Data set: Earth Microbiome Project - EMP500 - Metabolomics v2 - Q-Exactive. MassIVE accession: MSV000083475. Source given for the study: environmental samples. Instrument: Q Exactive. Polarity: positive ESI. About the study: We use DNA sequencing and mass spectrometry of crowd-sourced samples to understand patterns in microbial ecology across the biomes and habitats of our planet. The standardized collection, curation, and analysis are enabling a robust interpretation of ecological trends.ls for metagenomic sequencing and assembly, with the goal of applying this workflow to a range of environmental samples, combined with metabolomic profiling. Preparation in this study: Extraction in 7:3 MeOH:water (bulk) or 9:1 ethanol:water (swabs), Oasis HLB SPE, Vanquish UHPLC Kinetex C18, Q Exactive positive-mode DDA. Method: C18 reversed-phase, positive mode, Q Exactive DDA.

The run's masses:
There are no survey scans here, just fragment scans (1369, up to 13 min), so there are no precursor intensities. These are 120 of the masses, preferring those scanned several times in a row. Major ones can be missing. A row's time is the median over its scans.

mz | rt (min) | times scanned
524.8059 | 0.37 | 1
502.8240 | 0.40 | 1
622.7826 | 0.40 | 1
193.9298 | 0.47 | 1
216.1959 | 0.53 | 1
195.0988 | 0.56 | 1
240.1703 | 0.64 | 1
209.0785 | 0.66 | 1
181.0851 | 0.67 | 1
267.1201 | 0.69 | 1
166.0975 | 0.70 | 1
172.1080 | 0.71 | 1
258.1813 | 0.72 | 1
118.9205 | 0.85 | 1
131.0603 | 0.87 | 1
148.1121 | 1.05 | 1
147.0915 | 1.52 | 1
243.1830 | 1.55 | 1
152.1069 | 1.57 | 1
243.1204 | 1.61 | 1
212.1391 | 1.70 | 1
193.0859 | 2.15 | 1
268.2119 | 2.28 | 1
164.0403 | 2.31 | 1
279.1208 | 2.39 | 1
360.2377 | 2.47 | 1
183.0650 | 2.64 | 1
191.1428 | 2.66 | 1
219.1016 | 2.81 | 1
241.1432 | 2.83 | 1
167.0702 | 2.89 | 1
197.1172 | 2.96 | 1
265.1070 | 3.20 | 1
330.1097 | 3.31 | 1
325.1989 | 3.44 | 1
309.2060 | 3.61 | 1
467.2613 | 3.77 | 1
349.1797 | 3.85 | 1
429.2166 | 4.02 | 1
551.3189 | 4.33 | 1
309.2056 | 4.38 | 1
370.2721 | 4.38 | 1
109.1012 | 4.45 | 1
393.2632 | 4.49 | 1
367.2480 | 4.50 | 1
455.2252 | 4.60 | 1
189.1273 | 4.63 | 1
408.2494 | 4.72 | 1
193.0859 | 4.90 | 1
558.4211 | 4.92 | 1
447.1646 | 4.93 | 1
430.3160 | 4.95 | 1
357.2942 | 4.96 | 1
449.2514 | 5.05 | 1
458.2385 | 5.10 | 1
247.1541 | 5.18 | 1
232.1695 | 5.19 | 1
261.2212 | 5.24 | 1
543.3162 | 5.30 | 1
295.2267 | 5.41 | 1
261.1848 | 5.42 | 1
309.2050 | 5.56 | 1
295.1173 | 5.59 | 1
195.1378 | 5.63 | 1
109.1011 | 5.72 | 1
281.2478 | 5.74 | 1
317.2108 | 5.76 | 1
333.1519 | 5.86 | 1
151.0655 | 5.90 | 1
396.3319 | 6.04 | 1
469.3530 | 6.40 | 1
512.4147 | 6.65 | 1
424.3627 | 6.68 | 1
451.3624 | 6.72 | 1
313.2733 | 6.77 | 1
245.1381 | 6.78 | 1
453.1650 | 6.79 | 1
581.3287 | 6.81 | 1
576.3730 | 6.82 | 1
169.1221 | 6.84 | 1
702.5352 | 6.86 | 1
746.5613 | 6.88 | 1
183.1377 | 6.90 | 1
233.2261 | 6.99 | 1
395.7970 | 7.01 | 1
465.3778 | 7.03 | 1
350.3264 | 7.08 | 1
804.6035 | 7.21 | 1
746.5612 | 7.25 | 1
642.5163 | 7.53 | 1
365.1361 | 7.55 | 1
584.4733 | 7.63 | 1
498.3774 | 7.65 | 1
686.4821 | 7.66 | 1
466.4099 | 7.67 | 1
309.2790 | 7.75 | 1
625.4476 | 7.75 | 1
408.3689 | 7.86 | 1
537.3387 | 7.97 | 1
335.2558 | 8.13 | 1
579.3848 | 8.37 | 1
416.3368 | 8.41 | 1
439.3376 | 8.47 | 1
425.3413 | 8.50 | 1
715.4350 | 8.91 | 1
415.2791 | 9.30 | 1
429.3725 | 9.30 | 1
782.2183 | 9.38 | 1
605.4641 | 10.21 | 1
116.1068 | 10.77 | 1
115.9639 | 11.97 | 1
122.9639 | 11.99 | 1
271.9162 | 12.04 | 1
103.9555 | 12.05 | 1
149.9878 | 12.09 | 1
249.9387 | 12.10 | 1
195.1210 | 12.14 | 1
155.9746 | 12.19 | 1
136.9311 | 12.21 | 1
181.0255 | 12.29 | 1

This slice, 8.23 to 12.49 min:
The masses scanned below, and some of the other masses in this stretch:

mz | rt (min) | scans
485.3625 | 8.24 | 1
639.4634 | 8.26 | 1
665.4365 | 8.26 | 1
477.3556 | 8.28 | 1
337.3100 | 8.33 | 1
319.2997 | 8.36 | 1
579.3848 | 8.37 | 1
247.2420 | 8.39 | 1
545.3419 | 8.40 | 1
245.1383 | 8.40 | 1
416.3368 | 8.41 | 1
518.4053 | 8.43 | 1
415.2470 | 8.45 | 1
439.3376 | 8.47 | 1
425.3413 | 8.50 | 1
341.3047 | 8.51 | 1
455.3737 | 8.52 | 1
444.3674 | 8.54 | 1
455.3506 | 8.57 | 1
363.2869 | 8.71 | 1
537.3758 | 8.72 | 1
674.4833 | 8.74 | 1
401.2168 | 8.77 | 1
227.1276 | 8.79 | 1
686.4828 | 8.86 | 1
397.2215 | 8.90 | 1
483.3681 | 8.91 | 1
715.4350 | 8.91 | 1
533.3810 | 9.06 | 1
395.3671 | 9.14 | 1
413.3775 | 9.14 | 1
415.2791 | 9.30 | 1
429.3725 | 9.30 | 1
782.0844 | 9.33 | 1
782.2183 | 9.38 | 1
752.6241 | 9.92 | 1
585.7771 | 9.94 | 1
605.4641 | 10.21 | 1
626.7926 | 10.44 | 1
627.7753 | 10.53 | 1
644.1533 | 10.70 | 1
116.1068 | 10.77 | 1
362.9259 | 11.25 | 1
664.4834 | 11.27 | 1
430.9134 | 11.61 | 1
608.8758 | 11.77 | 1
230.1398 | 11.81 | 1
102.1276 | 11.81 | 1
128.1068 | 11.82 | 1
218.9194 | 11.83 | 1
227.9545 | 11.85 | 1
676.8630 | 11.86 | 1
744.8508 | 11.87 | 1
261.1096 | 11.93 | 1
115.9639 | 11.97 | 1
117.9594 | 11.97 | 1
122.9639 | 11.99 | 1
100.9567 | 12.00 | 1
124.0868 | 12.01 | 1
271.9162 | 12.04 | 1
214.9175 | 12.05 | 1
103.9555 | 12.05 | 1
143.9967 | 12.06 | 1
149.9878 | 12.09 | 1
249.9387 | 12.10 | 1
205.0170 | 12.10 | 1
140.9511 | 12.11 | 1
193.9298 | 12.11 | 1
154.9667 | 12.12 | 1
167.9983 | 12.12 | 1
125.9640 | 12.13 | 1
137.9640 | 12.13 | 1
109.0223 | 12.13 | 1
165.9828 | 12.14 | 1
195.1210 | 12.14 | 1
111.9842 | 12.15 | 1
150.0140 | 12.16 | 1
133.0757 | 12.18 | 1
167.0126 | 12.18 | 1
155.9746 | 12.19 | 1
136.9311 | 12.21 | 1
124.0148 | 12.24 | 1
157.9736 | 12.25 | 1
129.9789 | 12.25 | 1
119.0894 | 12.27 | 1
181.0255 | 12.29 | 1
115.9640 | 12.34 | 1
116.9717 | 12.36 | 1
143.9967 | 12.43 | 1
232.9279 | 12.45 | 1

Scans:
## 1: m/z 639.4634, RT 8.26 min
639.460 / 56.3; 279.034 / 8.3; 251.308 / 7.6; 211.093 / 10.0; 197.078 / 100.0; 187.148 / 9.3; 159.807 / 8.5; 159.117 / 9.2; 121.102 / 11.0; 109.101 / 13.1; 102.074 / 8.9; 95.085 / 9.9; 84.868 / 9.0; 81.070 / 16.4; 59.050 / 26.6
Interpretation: Fragments with one fitting formula: 159.117 C12H15+, 121.102 C9H13+, 109.101 C8H13+, 81.070 C6H9+, 59.050 C3H7O+. Formula: undetermined. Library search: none.

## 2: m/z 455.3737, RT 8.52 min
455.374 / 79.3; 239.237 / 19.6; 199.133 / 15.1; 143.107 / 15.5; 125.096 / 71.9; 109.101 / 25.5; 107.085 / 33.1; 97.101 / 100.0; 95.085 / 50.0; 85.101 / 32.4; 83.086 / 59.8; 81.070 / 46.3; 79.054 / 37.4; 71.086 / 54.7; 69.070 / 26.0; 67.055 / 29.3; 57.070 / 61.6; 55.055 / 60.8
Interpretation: Tentative composition C27H51O5+. Class: Glycerolipids.
Peaks:
- 55.055 C4H7+
- 57.070 C4H9+
- 67.055 C5H7+
- 69.070 C5H9+
- 71.086 C5H11+
- 79.054 C6H7+
- 81.070 C6H9+
- 83.086 C6H11+
- 85.101 C6H13+
- 95.085 C7H11+
- 97.101 C7H13+
- 107.085 C8H11+
- 109.101 C8H13+
- 125.096 C8H13O+
- 143.107 C8H15O2+
- 199.133 C11H19O3+
- 239.237 C16H31O+
- 455.374 C27H51O5+ precursor

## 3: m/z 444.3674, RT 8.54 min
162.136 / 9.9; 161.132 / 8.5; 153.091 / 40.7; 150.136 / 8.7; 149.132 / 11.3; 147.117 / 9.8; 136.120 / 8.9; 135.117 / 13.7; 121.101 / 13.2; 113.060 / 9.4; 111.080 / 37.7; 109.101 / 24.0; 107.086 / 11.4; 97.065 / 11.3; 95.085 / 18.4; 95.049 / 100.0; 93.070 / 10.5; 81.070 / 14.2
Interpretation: Formula candidates: C25H50NO5+ 0.79. Under C25H50NO5+: fragment formulas: 161.132 C12H17+, 153.091 C9H13O2+, 149.132 C11H17+, 147.117 C11H15+, 135.117 C10H15+, 121.101 C9H13+, 113.060 C6H9O2+, 111.080 C7H11O+, 109.101 C8H13+, 107.086 C8H11+, 97.065 C6H9O+, 95.085 C7H11+, 95.049 C6H7O+, 93.070 C7H9+, 81.070 C6H9+. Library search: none.

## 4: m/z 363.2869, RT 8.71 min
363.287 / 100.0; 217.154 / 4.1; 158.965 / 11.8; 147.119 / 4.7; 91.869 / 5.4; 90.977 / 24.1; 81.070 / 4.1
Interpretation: The ion is C21H40NaO3+. Another ion of the same compound would help confirm this.

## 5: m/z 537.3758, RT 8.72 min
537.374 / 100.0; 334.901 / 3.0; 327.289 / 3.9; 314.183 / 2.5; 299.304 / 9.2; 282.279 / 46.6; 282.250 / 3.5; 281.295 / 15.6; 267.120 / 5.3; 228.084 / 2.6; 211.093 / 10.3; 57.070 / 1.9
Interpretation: Formula: undetermined. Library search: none.

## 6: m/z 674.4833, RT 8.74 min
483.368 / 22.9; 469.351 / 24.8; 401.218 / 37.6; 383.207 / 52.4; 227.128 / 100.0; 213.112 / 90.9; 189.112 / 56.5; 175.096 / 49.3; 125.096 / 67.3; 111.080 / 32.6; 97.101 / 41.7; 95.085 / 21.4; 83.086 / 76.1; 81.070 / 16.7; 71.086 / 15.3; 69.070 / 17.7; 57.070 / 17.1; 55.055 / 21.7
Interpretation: Tentative composition C36H68NO10+.
Peaks:
- 55.055 C4H7+
- 57.070 C4H9+
- 69.070 C5H9+
- 71.086 C5H11+
- 81.070 C6H9+
- 83.086 C6H11+
- 95.085 C7H11+
- 97.101 C7H13+
- 111.080 C7H11O+
- 125.096 C8H13O+
- 175.096 C8H15O4+
- 189.112 C9H17O4+
- 213.112 C11H17O4+
- 227.128 C12H19O4+
- 401.218 C20H33O8+
- 469.351 C27H49O6+
- 483.368 C28H51O6+ loss of C8H17NO4

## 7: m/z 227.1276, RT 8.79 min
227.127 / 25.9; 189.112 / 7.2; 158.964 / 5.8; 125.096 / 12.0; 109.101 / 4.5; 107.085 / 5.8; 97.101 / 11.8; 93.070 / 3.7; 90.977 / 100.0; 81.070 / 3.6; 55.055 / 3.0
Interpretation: The ion is C12H19O4+. A better scan would help confirm this. Much of the strong signal is not assigned to this ion.

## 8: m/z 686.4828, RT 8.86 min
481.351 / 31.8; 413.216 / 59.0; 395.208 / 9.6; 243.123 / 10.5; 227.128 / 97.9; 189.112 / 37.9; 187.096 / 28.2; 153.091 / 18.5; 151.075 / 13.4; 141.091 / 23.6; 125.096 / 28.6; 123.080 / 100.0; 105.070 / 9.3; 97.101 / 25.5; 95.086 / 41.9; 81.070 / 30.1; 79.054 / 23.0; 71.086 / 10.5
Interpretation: Tentative composition C37H68NO10+.
Peaks:
- 71.086 C5H11+
- 79.054 C6H7+
- 81.070 C6H9+
- 95.086 C7H11+
- 97.101 C7H13+
- 105.070 C8H9+
- 123.080 C8H11O+
- 125.096 C8H13O+
- 141.091 C8H13O2+
- 151.075 C9H11O2+
- 153.091 C9H13O2+
- 187.096 C9H15O4+
- 189.112 C9H17O4+
- 227.128 C12H19O4+
- 243.123 C12H19O5+
- 413.216 C21H33O8+
- 481.351 C28H49O6+

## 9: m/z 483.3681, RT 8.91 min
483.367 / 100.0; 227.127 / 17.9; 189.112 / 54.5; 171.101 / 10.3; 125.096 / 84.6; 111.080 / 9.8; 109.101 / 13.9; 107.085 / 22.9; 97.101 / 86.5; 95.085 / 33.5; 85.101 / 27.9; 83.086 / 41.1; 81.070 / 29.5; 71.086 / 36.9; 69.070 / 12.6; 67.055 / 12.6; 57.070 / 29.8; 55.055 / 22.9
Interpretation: Tentative composition C28H51O6+. Another ion of the same compound would help confirm this.
Peaks:
- 55.055 C4H7+
- 57.070 C4H9+
- 67.055 C5H7+
- 69.070 C5H9+
- 71.086 C5H11+
- 81.070 C6H9+
- 83.086 C6H11+
- 85.101 C6H13+
- 95.085 C7H11+
- 97.101 C7H13+
- 107.085 C8H11+
- 109.101 C8H13+
- 111.080 C7H11O+
- 125.096 C8H13O+
- 171.101 C9H15O3+
- 189.112 C9H17O4+
- 227.127 C12H19O4+
- 483.367 C28H51O6+ precursor

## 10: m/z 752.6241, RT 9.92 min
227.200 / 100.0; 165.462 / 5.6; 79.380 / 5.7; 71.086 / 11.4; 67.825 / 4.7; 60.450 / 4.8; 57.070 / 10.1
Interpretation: Likely CCCCCCCCCCCCCOCCOCCOCCOCCOCCOCCOCCOCCOC(=O)CCCCCCCCCCC or a close isomer (C41H82O10, [M+NH4]+).
Peaks:
- 57.070 C4H9+
- 71.086 C5H11+
- 227.200 C14H27O2+

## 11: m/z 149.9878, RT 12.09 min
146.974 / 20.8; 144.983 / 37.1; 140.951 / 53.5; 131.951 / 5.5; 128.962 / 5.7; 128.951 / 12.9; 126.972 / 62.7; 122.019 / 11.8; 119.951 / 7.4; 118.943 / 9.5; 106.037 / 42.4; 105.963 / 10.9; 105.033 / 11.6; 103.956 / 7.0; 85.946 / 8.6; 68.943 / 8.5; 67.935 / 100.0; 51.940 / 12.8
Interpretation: Likely inorganic or metal-containing ion.

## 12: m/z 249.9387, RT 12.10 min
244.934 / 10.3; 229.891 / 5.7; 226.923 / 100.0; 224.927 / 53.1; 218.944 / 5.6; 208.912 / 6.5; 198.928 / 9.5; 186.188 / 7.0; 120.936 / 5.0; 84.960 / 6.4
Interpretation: Likely inorganic or metal-containing ion.

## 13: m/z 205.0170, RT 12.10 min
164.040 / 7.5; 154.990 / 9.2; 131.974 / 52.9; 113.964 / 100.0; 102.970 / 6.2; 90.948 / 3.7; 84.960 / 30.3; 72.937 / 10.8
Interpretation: Likely inorganic or metal-containing ion.

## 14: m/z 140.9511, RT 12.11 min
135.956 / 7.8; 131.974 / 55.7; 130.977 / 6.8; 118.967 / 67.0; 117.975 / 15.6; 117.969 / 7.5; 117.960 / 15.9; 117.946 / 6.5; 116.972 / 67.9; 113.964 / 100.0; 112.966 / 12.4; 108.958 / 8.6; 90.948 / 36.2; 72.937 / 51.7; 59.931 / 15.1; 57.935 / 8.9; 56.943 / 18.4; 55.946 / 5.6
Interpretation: Likely inorganic or metal-containing ion.

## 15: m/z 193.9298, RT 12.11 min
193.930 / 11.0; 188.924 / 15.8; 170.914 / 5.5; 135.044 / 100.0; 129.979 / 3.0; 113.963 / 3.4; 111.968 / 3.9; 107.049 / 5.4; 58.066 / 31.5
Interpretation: Formula: undetermined. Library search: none.

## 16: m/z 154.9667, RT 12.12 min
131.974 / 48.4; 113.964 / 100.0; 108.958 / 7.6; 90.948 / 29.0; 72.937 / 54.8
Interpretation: Likely inorganic or metal-containing ion.

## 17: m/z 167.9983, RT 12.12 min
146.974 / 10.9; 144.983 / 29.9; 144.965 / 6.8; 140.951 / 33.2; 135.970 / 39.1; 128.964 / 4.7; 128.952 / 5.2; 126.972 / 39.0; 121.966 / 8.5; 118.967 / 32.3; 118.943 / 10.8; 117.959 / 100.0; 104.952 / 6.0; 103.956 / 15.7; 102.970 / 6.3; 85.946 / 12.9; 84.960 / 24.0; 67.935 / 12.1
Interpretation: Likely inorganic or metal-containing ion.

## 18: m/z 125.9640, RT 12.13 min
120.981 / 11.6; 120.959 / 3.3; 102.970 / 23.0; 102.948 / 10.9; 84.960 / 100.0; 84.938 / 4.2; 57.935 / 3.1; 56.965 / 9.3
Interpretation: Likely inorganic or metal-containing ion.

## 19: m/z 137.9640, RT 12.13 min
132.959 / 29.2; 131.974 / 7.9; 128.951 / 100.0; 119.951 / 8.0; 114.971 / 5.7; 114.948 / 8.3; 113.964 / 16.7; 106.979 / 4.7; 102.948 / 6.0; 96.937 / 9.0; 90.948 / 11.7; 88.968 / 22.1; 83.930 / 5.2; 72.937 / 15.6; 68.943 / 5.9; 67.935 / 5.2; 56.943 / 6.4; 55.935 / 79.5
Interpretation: Likely inorganic or metal-containing ion.

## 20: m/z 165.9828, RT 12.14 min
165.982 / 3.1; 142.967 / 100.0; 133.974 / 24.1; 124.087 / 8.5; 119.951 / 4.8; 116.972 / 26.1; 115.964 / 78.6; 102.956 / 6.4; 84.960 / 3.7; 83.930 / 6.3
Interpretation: Likely inorganic or metal-containing ion.

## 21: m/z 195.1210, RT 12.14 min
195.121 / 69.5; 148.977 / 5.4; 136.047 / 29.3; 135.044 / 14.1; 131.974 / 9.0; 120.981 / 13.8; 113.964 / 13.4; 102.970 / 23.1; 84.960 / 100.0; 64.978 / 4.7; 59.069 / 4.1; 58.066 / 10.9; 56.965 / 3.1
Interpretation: Tentative composition C11H16NO2+. The selected precursor is its M+1 isotope peak.

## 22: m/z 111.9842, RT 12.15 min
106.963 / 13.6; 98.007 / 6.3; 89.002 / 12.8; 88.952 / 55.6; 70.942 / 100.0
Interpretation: Likely inorganic or metal-containing ion.

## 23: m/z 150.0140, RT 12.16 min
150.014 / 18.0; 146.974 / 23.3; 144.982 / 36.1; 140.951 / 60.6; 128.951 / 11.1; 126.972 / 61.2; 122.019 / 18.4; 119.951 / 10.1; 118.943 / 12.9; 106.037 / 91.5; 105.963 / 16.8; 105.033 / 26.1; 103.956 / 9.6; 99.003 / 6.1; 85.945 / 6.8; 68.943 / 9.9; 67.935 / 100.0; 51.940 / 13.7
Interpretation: Likely inorganic or metal-containing ion.

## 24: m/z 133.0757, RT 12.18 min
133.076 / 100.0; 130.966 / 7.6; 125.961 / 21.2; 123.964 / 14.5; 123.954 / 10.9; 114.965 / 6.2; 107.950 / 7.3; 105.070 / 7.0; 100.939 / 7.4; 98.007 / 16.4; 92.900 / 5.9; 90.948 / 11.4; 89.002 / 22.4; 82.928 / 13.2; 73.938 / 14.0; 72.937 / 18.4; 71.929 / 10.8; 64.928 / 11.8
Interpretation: Tentative composition C8H9N2+. The call may need more than this one scan. Much of the strong signal is not assigned to this ion.

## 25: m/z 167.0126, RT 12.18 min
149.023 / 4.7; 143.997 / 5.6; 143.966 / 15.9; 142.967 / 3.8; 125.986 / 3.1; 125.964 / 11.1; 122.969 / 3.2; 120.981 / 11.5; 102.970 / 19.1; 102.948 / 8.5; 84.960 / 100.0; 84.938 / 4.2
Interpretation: Likely inorganic or metal-containing ion.

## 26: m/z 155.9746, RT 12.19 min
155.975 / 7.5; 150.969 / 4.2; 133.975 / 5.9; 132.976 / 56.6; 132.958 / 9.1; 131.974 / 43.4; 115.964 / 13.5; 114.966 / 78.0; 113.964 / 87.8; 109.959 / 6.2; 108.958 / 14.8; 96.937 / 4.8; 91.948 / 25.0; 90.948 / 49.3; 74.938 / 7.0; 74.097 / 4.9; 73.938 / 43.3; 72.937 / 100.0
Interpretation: Likely inorganic or metal-containing ion.

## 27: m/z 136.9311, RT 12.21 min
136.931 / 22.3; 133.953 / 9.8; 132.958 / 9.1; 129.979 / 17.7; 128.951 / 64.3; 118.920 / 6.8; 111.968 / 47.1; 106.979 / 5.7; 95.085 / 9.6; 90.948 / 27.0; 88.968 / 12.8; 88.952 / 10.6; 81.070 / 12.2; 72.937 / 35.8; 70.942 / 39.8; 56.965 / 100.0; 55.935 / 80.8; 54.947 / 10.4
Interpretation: Likely inorganic or metal-containing ion.

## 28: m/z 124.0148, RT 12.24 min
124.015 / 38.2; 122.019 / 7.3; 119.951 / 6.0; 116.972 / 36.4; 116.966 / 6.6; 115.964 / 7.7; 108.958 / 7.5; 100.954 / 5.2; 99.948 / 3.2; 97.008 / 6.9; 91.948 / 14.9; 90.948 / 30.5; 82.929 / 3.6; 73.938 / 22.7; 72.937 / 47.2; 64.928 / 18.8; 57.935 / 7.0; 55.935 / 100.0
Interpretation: Likely inorganic or metal-containing ion.

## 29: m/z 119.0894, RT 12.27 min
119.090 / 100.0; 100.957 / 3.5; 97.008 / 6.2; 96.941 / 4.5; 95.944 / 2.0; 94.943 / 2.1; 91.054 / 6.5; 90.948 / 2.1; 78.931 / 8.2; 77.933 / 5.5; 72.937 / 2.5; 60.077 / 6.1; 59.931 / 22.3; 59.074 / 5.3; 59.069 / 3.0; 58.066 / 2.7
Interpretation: Precursor loses C2H4O2 to 59.069. Formula: undetermined. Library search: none.

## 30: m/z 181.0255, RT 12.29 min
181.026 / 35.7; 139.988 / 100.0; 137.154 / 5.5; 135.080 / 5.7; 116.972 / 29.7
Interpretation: Likely inorganic or metal-containing ion. A better scan would help confirm this.

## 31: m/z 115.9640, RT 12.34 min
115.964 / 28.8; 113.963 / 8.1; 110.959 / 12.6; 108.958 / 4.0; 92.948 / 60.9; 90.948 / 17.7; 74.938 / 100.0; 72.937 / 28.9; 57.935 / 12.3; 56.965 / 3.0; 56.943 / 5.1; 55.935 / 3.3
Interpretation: Likely inorganic or metal-containing ion.

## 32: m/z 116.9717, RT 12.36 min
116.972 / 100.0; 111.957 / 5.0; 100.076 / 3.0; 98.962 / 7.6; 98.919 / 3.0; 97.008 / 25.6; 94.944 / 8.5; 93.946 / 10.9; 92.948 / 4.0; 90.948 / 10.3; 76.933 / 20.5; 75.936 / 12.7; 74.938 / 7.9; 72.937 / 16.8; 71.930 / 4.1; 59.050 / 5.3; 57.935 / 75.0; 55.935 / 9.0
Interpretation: Likely inorganic or metal-containing ion.

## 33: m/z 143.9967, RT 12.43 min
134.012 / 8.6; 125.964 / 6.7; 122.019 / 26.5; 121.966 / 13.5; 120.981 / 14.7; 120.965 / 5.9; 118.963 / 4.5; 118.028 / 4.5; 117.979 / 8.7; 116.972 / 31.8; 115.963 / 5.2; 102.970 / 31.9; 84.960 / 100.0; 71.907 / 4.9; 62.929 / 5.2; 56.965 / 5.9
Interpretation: Likely inorganic or metal-containing ion.

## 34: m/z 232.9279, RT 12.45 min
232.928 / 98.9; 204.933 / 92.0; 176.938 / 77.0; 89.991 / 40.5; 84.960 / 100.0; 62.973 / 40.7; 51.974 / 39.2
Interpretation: Likely inorganic or metal-containing ion. A better scan would help confirm this.

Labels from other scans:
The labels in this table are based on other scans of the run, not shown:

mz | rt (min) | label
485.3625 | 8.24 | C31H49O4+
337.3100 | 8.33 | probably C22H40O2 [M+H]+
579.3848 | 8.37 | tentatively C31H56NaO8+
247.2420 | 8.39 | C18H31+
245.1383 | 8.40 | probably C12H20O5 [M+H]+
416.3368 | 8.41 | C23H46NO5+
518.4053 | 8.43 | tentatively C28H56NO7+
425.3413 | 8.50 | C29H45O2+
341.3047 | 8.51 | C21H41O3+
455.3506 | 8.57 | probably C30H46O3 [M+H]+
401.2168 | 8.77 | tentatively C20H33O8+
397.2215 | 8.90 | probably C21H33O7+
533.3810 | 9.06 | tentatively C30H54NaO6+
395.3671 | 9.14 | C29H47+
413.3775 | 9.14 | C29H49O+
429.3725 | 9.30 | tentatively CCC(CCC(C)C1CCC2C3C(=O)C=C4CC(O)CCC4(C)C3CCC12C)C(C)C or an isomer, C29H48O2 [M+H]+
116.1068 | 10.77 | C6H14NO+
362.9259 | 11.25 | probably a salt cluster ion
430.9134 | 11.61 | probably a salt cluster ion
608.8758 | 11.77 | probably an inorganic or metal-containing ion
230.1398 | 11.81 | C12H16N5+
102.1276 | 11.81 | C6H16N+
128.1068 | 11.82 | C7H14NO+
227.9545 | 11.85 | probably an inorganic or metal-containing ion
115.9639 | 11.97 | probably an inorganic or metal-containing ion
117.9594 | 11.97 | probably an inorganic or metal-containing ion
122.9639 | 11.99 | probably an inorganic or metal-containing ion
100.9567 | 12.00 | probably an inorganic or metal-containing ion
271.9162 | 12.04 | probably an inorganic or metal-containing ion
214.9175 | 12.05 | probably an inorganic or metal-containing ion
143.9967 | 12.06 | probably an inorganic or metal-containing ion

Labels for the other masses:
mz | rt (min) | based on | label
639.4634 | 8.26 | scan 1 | no label
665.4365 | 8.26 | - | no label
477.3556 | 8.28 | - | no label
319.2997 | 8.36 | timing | probably [M+H-H2O]+ of the molecule that gives 337.3100 (C22H40O2)
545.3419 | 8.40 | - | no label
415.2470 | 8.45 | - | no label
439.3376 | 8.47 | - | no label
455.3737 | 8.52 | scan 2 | tentatively C27H51O5+
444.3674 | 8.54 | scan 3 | no label
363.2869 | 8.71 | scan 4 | probably C21H40NaO3+
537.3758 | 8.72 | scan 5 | no label
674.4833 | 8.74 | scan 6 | tentatively C36H68NO10+
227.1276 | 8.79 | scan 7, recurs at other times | probably C12H19O4+ (the spectrum may be mixed) (perhaps background, or a peak's tail)
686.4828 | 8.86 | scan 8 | tentatively C37H68NO10+
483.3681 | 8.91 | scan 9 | tentatively C28H51O6+
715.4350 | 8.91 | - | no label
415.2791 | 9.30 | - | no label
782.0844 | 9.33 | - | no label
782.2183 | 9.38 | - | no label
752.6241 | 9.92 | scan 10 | likely CCCCCCCCCCCCCOCCOCCOCCOCCOCCOCCOCCOCCOC(=O)CCCCCCCCCCC or an isomer, C41H82O10 [M+NH4]+, usually a lab contaminant
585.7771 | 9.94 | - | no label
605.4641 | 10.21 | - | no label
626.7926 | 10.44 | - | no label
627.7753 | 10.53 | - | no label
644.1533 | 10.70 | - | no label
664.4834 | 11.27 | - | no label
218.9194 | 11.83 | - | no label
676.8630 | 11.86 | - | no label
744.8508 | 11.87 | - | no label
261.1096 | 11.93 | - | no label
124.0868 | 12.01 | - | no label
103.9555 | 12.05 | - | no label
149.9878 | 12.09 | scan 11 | probably an inorganic or metal-containing ion
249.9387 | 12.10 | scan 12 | probably an inorganic or metal-containing ion
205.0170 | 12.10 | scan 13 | probably an inorganic or metal-containing ion
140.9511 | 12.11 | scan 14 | probably an inorganic or metal-containing ion
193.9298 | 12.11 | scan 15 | no label
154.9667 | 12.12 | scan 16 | probably an inorganic or metal-containing ion
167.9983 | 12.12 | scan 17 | probably an inorganic or metal-containing ion
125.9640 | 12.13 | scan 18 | probably an inorganic or metal-containing ion
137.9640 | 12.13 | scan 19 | probably an inorganic or metal-containing ion
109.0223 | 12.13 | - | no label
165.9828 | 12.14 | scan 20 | probably an inorganic or metal-containing ion
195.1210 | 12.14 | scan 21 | perhaps an isotope peak of C11H16NO2+
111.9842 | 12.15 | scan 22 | probably an inorganic or metal-containing ion
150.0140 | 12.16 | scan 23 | probably an inorganic or metal-containing ion
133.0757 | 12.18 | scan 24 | tentatively C8H9N2+ (the spectrum may be mixed)
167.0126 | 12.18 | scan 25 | probably an inorganic or metal-containing ion
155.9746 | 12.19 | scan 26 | probably an inorganic or metal-containing ion
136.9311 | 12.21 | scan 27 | probably an inorganic or metal-containing ion
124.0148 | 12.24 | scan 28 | probably an inorganic or metal-containing ion
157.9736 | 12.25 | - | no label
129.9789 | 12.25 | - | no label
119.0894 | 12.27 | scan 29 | no label
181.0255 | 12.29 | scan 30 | probably an inorganic or metal-containing ion
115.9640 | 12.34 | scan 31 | probably an inorganic or metal-containing ion
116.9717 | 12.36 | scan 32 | probably an inorganic or metal-containing ion
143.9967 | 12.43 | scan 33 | probably an inorganic or metal-containing ion
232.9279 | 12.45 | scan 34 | probably an inorganic or metal-containing ion

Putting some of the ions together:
- At 8.33 min, 2 masses probably come from one molecule, C22H40O2: 337.3100 [M+H]+ and 319.2997 [M+H-H2O]+.